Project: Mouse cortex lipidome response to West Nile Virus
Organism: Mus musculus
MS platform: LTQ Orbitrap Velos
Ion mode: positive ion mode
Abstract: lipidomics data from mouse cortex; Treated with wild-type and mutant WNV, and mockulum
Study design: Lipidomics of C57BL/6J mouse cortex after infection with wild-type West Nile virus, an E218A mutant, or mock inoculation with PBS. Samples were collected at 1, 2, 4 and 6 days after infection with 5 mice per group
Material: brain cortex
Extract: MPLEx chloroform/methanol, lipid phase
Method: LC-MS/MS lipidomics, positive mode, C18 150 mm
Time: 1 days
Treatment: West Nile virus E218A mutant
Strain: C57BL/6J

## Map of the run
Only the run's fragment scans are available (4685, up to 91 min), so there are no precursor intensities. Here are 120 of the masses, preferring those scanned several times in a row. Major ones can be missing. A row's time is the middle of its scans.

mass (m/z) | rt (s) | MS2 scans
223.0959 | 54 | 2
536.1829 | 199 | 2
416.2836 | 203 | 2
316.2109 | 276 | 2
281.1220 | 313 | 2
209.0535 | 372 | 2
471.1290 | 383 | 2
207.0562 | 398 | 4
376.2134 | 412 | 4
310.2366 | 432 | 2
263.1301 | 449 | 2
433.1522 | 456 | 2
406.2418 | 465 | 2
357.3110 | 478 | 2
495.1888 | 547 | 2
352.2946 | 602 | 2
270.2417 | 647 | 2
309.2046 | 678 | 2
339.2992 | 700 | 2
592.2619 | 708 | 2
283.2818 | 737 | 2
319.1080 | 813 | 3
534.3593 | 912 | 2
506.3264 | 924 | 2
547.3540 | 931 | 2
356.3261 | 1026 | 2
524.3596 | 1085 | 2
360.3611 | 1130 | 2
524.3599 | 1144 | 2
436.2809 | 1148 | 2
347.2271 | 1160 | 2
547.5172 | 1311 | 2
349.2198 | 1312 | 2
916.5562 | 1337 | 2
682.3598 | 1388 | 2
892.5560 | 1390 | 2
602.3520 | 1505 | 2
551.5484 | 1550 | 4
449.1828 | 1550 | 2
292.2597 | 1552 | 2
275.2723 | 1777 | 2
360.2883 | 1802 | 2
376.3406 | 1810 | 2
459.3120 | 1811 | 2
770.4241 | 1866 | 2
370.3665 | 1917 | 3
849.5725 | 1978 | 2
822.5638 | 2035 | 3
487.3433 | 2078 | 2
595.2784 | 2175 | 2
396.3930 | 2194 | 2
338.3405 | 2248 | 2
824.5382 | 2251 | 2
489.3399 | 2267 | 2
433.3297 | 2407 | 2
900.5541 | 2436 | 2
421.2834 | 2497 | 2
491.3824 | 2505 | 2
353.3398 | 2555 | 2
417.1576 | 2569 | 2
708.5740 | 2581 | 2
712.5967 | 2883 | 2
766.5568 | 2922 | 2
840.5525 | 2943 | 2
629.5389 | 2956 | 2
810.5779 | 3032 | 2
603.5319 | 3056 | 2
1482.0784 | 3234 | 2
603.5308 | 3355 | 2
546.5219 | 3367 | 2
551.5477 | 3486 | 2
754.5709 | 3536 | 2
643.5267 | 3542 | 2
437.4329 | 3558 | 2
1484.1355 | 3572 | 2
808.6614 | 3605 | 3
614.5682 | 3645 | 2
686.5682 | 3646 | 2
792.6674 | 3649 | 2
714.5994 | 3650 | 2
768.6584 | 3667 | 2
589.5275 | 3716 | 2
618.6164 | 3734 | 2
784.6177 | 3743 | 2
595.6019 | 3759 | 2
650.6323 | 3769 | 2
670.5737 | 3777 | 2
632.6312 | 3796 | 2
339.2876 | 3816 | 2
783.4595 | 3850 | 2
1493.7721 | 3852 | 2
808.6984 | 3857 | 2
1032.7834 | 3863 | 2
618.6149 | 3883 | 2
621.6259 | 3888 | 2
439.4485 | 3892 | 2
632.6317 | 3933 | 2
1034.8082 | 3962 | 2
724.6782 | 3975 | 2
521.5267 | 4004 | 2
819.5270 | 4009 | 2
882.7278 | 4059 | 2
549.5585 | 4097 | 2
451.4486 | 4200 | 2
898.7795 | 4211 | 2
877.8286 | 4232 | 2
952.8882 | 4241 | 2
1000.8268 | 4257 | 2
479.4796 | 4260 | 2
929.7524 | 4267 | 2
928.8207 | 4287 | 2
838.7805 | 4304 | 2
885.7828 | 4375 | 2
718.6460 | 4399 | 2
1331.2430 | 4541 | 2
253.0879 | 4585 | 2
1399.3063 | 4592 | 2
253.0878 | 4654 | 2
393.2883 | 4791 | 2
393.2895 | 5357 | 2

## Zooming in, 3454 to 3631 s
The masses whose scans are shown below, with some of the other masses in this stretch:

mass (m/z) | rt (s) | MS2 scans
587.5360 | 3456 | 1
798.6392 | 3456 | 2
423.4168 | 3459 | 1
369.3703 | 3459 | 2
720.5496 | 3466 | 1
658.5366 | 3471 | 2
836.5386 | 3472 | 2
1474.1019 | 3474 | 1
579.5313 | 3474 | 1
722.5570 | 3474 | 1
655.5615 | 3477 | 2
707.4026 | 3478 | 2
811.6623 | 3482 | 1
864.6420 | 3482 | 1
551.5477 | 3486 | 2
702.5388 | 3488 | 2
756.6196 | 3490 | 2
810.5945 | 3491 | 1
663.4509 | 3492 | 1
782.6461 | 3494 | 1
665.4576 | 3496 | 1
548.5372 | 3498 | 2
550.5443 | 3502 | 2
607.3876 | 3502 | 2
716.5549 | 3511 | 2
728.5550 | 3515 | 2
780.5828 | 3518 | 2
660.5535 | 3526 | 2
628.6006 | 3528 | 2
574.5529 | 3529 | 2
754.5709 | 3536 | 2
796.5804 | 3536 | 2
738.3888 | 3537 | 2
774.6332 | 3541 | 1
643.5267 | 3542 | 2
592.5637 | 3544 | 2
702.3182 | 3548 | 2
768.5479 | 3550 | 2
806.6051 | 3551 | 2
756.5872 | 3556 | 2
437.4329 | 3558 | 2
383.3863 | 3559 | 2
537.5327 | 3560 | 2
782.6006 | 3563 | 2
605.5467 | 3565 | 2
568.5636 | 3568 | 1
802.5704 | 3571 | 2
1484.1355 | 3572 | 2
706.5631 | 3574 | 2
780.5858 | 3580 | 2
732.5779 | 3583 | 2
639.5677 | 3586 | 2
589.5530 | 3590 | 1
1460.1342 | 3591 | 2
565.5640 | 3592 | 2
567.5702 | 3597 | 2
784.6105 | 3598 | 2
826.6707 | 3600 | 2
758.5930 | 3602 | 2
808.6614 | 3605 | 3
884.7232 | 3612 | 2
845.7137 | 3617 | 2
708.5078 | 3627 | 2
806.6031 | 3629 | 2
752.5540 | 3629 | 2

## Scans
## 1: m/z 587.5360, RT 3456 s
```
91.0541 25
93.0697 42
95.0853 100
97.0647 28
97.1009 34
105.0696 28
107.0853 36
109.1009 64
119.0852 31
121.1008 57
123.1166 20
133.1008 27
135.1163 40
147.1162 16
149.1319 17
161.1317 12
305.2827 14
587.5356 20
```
Ion formula probably C39H71O3+. Confidence 0.71.
Peak formulas, by exact mass: 91.0541 C7H7+ | 93.0697 C7H9+ | 95.0853 C7H11+ | 97.0647 C6H9O+ | 97.1009 C7H13+ | 105.0696 C8H9+ | 107.0853 C8H11+ | 109.1009 C8H13+ | 119.0852 C9H11+ | 121.1008 C9H13+ | 123.1166 C9H15+ | 133.1008 C10H13+ | 135.1163 C10H15+ | 147.1162 C11H15+ | 149.1319 C11H17+ | 161.1317 C12H17+ | 305.2827 C21H37O+ | 587.5356 C39H71O3+ (precursor)

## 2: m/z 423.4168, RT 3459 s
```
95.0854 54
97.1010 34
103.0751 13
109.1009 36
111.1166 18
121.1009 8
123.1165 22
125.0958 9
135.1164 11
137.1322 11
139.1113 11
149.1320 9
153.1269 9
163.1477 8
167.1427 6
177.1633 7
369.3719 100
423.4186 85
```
Tentative formulas, best first: C28H55O2+ 0.85. Assuming C28H55O2+: peaks explained: 369.3719 C24H49O2+, 177.1633 C13H21+, 167.1427 C11H19O+, 163.1477 C12H19+, 153.1269 C10H17O+, 149.1320 C11H17+, 139.1113 C9H15O+, 137.1322 C10H17+, 135.1164 C10H15+, 125.0958 C8H13O+, 123.1165 C9H15+, 121.1009 C9H13+, 111.1166 C8H15+, 109.1009 C8H13+, 103.0751 C5H11O2+, 97.1010 C7H13+, 95.0854 C7H11+.

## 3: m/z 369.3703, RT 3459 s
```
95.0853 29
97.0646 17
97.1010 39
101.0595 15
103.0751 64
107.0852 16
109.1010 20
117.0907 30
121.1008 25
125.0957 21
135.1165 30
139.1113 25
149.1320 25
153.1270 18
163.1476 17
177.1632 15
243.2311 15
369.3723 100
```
Ion formula probably C24H49O2+. Confidence 0.89.
Peak formulas, by exact mass: 95.0853 C7H11+ | 97.0646 C6H9O+ | 97.1010 C7H13+ | 101.0595 C5H9O2+ | 103.0751 C5H11O2+ | 107.0852 C8H11+ | 109.1010 C8H13+ | 117.0907 C6H13O2+ | 121.1008 C9H13+ | 125.0957 C8H13O+ | 135.1165 C10H15+ | 139.1113 C9H15O+ | 149.1320 C11H17+ | 153.1270 C10H17O+ | 163.1476 C12H19+ | 177.1632 C13H21+ | 243.2311 C15H31O2+ | 369.3723 C24H49O2+ (precursor)

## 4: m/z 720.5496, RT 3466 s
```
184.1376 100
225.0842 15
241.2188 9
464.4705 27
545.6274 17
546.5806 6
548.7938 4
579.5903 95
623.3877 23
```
Ion formula probably C39H79NO8P+. This scan alone may not settle the call.

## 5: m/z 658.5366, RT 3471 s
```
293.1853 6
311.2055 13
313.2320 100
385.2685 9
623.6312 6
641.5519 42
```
The ion is C41H72NO5+. This scan alone may not settle the call. Some main peaks are unassigned, so the spectrum may be mixed.

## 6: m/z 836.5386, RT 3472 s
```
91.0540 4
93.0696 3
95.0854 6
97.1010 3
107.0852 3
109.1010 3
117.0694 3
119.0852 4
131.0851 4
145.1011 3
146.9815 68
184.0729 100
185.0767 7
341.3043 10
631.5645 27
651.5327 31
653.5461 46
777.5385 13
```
Tentatively the lipid PS 40:6 (C46H78NO10P, [M+H]+). Confidence 0.56.
Peak formulas, by exact mass: 95.0854 C7H11+ | 131.0851 C10H11+ | 184.0729 C5H15NO4P+ | 341.3043 C21H41O3+ | 631.5645 C41H75O4+ | 653.5461 C43H73O4+ | 777.5385 C45H78O8P+ (loss of CHNO2)

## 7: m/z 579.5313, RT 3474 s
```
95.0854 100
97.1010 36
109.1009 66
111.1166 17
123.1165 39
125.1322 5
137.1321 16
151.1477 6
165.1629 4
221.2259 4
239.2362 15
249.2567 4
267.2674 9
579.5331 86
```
Ion formula probably C37H71O4+.
Peak formulas, by exact mass: 95.0854 C7H11+ | 97.1010 C7H13+ | 109.1009 C8H13+ | 111.1166 C8H15+ | 123.1165 C9H15+ | 125.1322 C9H17+ | 137.1321 C10H17+ | 151.1477 C11H19+ | 239.2362 C16H31O+ | 249.2567 C18H33+ | 267.2674 C18H35O+ | 579.5331 C37H71O4+ (precursor)

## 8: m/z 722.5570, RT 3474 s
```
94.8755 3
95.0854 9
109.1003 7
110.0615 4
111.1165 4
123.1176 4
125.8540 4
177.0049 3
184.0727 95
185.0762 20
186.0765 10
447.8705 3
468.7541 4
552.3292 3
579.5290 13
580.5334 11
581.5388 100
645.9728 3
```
Ion formula probably C39H79NO8P+. The selected precursor is its M+2 isotope peak. Confidence 0.86.

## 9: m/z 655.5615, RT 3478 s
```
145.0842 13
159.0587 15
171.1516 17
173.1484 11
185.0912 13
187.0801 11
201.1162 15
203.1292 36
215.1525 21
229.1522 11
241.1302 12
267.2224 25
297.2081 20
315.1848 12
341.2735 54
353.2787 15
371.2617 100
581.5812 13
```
The ion is C43H75O4+. This scan alone may not settle the call.

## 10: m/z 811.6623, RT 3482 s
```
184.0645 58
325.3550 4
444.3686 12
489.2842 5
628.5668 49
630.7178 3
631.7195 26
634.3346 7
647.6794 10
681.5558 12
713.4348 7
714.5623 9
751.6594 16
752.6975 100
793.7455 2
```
Ion formula probably C45H93N2NaO6P+. This scan alone may not settle the call.

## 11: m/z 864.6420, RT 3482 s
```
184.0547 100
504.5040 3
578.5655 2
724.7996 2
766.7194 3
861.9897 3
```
The ion is C50H91NO8P+. This scan alone may not settle the call. Some main peaks are unassigned, so the spectrum may be mixed.

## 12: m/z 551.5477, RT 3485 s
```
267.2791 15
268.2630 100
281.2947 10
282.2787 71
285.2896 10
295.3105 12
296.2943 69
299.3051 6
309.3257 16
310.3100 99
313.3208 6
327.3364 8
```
[M+H]+ of C35H70N2O2; a weak lead is N-[2-(hexadecanoylamino)ethyl]heptadecanamide, CCCCCCCCCCCCCCCCC(=O)NCCNC(=O)CCCCCCCCCCCCCCC or something close to it. Confidence 0.56.
Peak formulas, by exact mass: 267.2791 C17H35N2+ | 268.2630 C17H34NO+ | 281.2947 C18H37N2+ | 282.2787 C18H36NO+ | 285.2896 C17H37N2O+ | 295.3105 C19H39N2+ | 296.2943 C19H38NO+ | 299.3051 C18H39N2O+ | 309.3257 C20H41N2+ | 310.3100 C20H40NO+ | 313.3208 C19H41N2O+ | 327.3364 C20H43N2O+

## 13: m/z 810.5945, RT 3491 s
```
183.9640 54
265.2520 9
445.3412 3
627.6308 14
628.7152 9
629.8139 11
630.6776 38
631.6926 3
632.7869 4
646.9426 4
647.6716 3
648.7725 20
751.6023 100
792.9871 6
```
Ion formula probably C46H85NO8P+. This scan alone may not settle the call.

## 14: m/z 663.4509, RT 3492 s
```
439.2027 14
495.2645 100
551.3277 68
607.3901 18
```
Likely Tris(2,4-di-tert-butylphenyl)phosphate, CC(C)(C)c1ccc(OP(=O)(Oc2ccc(C(C)(C)C)cc2C(C)(C)C)Oc2ccc(C(C)(C)C)cc2C(C)(C)C)c(C(C)(C)C)c1 (C42H63O4P, [M+H]+). Confidence 0.80.
Structure candidates for C42H63O4P [M+H]+, most likely first: Tris(2,4-di-tert-butylphenyl)phosphate, CC(C)(C)c1ccc(OP(=O)(Oc2ccc(C(C)(C)C)cc2C(C)(C)C)Oc2ccc(C(C)(C)C)cc2C(C)(C)C)c(C(C)(C)C)c1, p=80% | tris(3,5-ditert-butylphenyl) phosphate, CC(C)(C)c1cc(OP(=O)(Oc2cc(C(C)(C)C)cc(C(C)(C)C)c2)Oc2cc(C(C)(C)C)cc(C(C)(C)C)c2)cc(C(C)(C)C)c1, p=4% | something else, p=16%
Peak formulas, by exact mass: 439.2027 C26H32O4P+ | 495.2645 C30H40O4P+ | 551.3277 C34H48O4P+ | 607.3901 C38H56O4P+ (loss of C4H8)

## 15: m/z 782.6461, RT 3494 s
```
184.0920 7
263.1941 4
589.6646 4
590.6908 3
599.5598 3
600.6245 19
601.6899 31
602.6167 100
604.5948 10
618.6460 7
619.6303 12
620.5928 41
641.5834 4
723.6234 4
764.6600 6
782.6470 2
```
Ion formula probably C46H88NO8+. This scan alone may not settle the call.

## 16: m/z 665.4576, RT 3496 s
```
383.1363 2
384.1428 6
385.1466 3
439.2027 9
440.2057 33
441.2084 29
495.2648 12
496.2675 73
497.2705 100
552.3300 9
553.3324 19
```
Ion formula probably C42H64O4P+. The selected precursor is its M+2 isotope peak.

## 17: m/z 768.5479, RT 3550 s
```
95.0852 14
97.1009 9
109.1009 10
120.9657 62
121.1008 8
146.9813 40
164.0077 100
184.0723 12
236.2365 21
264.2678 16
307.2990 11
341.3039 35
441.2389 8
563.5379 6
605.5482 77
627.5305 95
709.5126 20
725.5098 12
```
The ion is C41H80NNaO8P+. Confidence 0.97.
Peak formulas, by exact mass: 95.0852 C7H11+ | 97.1009 C7H13+ | 109.1009 C8H13+ | 121.1008 C9H13+ | 146.9813 C2H5NaO4P+ | 164.0077 C2H8NNaO4P+ | 236.2365 C16H30N+ | 264.2678 C18H34N+ | 307.2990 C21H39O+ | 341.3039 C21H41O3+ | 627.5305 C39H72NaO4+ | 725.5098 C39H75NaO8P+ (loss of C2H5N)

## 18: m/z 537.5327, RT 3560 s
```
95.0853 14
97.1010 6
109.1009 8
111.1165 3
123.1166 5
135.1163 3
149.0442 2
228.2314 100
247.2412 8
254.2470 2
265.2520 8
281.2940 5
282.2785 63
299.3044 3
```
Likely formula C34H68N2O2 ([M+H]+, ion C34H69N2O2+). Confidence 0.96. Likely class: Fatty Acyls.
Peak formulas, by exact mass: 95.0853 C7H11+ | 97.1010 C7H13+ | 109.1009 C8H13+ | 123.1166 C9H15+ | 228.2314 C14H30NO+ | 247.2412 C18H31+ | 265.2520 C18H33O+ | 281.2940 C18H37N2+ | 282.2785 C18H36NO+

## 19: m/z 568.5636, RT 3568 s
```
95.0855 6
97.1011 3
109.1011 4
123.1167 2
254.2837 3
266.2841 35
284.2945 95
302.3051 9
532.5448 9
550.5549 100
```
Lipid Cer 36:0;O2 (C36H73NO3, [M+H]+), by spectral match. Sum composition; the individual chains are not resolved.
Peak formulas, by exact mass: 95.0855 C7H11+ | 97.1011 C7H13+ | 109.1011 C8H13+ | 123.1167 C9H15+ | 254.2837 C17H36N+ | 266.2841 C18H36N+ | 284.2945 C18H38NO+ | 302.3051 C18H40NO2+ | 532.5448 C36H70NO+ (loss of 2 H2O) | 550.5549 C36H72NO2+ (loss of H2O)

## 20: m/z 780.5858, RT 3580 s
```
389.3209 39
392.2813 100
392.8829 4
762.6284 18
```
The ion is C45H83NO7P+. Confidence 0.92. Likely class: Glycerophospholipids.
Peak formulas, by exact mass: 389.3209 C29H41+

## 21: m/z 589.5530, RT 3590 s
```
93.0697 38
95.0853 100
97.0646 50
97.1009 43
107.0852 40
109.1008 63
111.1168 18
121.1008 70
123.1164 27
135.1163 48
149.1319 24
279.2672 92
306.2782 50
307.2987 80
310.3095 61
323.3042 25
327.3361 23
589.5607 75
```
Ion formula probably C39H73O3+. Confidence 0.59.
Peak formulas, by exact mass: 93.0697 C7H9+ | 95.0853 C7H11+ | 97.0646 C6H9O+ | 97.1009 C7H13+ | 107.0852 C8H11+ | 109.1008 C8H13+ | 111.1168 C8H15+ | 121.1008 C9H13+ | 123.1164 C9H15+ | 135.1163 C10H15+ | 149.1319 C11H17+ | 279.2672 C19H35O+ | 307.2987 C21H39O+ | 589.5607 C39H73O3+ (precursor)

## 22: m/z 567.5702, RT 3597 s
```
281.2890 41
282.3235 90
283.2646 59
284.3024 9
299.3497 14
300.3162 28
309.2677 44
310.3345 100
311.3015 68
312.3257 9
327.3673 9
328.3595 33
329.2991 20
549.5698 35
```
Ion formula probably C36H73N2O2+. The selected precursor is its M+2 isotope peak.

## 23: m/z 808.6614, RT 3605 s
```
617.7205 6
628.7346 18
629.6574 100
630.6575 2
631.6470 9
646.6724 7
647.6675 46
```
The ion is C48H90NO8+. Confidence 0.96. Likely class: Sphingolipids. This scan alone may not settle the call.
Peak formulas, by exact mass: 629.6574 C44H85O+ | 647.6675 C44H87O2+

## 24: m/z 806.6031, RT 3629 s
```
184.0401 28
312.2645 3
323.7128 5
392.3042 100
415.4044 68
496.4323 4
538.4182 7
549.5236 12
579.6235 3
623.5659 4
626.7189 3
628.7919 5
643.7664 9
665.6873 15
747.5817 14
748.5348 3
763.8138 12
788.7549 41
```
Ion formula probably C47H85NO7P+. This scan alone may not settle the call. Confidence 0.76.
Peak formulas, by exact mass: 549.5236 C36H69O3+

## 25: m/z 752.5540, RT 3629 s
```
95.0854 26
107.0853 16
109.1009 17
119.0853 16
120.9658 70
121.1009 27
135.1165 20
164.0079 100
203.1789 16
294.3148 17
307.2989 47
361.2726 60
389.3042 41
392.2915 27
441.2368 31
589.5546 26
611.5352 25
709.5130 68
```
The ion is C41H80NNaO7P+. This ion alone may not settle the call. Confidence 0.91.
Peak formulas, by exact mass: 95.0854 C7H11+ | 107.0853 C8H11+ | 109.1009 C8H13+ | 119.0853 C9H11+ | 121.1009 C9H13+ | 135.1165 C10H15+ | 164.0079 C2H8NNaO4P+ | 203.1789 C15H23+ | 294.3148 C20H40N+ | 307.2989 C21H39O+ | 361.2726 C23H37O3+ | 389.3042 C25H41O3+ | 441.2368 C21H39NaO6P+ | 589.5546 C39H73O3+ | 611.5352 C39H72NaO3+ | 709.5130 C39H75NaO7P+ (loss of C2H5N)

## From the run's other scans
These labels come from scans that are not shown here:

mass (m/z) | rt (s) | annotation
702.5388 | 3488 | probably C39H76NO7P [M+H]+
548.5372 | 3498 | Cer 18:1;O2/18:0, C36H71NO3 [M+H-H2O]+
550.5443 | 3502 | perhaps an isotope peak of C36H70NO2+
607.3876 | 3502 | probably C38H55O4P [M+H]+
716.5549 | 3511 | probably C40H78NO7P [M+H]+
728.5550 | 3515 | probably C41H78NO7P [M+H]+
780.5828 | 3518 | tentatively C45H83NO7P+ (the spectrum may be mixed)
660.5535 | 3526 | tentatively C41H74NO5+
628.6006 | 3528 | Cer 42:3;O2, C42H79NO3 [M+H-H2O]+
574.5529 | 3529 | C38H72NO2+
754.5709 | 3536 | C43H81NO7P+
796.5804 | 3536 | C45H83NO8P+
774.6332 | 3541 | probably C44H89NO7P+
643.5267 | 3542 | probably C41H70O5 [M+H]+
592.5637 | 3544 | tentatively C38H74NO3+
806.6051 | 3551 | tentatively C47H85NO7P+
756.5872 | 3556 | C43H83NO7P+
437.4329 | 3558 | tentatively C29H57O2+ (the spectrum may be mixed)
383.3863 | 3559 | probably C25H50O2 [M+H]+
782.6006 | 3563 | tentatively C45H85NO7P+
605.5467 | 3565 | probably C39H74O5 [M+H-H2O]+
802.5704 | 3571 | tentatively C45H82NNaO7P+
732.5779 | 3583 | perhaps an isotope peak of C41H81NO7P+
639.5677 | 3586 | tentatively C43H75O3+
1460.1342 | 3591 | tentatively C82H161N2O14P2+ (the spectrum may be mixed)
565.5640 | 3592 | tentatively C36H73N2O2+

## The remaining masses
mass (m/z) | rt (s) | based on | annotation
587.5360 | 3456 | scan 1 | tentatively C39H71O3+
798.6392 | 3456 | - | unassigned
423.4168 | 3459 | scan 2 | unassigned
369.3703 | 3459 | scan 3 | tentatively C24H49O2+
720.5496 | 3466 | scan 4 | tentatively C39H79NO8P+
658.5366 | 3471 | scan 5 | probably C41H72NO5+ (the spectrum may be mixed)
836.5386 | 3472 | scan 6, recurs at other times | tentatively PS 40:6, C46H78NO10P [M+H]+ (perhaps background, or a peak's tail)
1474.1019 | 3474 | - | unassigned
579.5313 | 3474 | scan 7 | tentatively C37H71O4+
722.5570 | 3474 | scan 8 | perhaps an isotope peak of C39H79NO8P+
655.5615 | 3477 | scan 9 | probably C43H75O4+
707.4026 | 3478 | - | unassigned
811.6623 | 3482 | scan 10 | tentatively C45H93N2NaO6P+
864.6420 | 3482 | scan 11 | probably C50H91NO8P+ (the spectrum may be mixed)
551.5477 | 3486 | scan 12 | tentatively N-[2-(hexadecanoylamino)ethyl]heptadecanamide or an isomer, C35H70N2O2 [M+H]+, usually a lab contaminant
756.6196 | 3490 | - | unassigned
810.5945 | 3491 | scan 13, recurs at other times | tentatively C46H85NO8P+ (perhaps background, or a peak's tail)
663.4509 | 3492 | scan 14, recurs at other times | likely Tris(2,4-di-tert-butylphenyl)phosphate, C42H63O4P [M+H]+, usually a lab contaminant (perhaps background, or a peak's tail)
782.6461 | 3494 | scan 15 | tentatively C46H88NO8+
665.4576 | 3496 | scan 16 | perhaps an isotope peak of C42H64O4P+
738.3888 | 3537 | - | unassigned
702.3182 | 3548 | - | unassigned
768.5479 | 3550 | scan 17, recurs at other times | C41H80NNaO8P+ (perhaps background, or a peak's tail)
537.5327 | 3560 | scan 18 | probably C34H68N2O2 [M+H]+
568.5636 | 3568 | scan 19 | putatively Cer 36:0;O2, C36H73NO3 [M+H]+
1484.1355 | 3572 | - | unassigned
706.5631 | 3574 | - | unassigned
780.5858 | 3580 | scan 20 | C45H83NO7P+
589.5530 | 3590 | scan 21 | tentatively C39H73O3+
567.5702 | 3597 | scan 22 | perhaps an isotope peak of C36H73N2O2+
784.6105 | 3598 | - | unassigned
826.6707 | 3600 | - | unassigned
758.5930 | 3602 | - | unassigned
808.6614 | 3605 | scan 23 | probably C48H90NO8+
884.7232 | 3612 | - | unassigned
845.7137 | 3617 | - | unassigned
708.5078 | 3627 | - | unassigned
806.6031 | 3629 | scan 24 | tentatively C47H85NO7P+
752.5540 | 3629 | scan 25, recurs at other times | probably C41H80NNaO7P+ (perhaps background, or a peak's tail)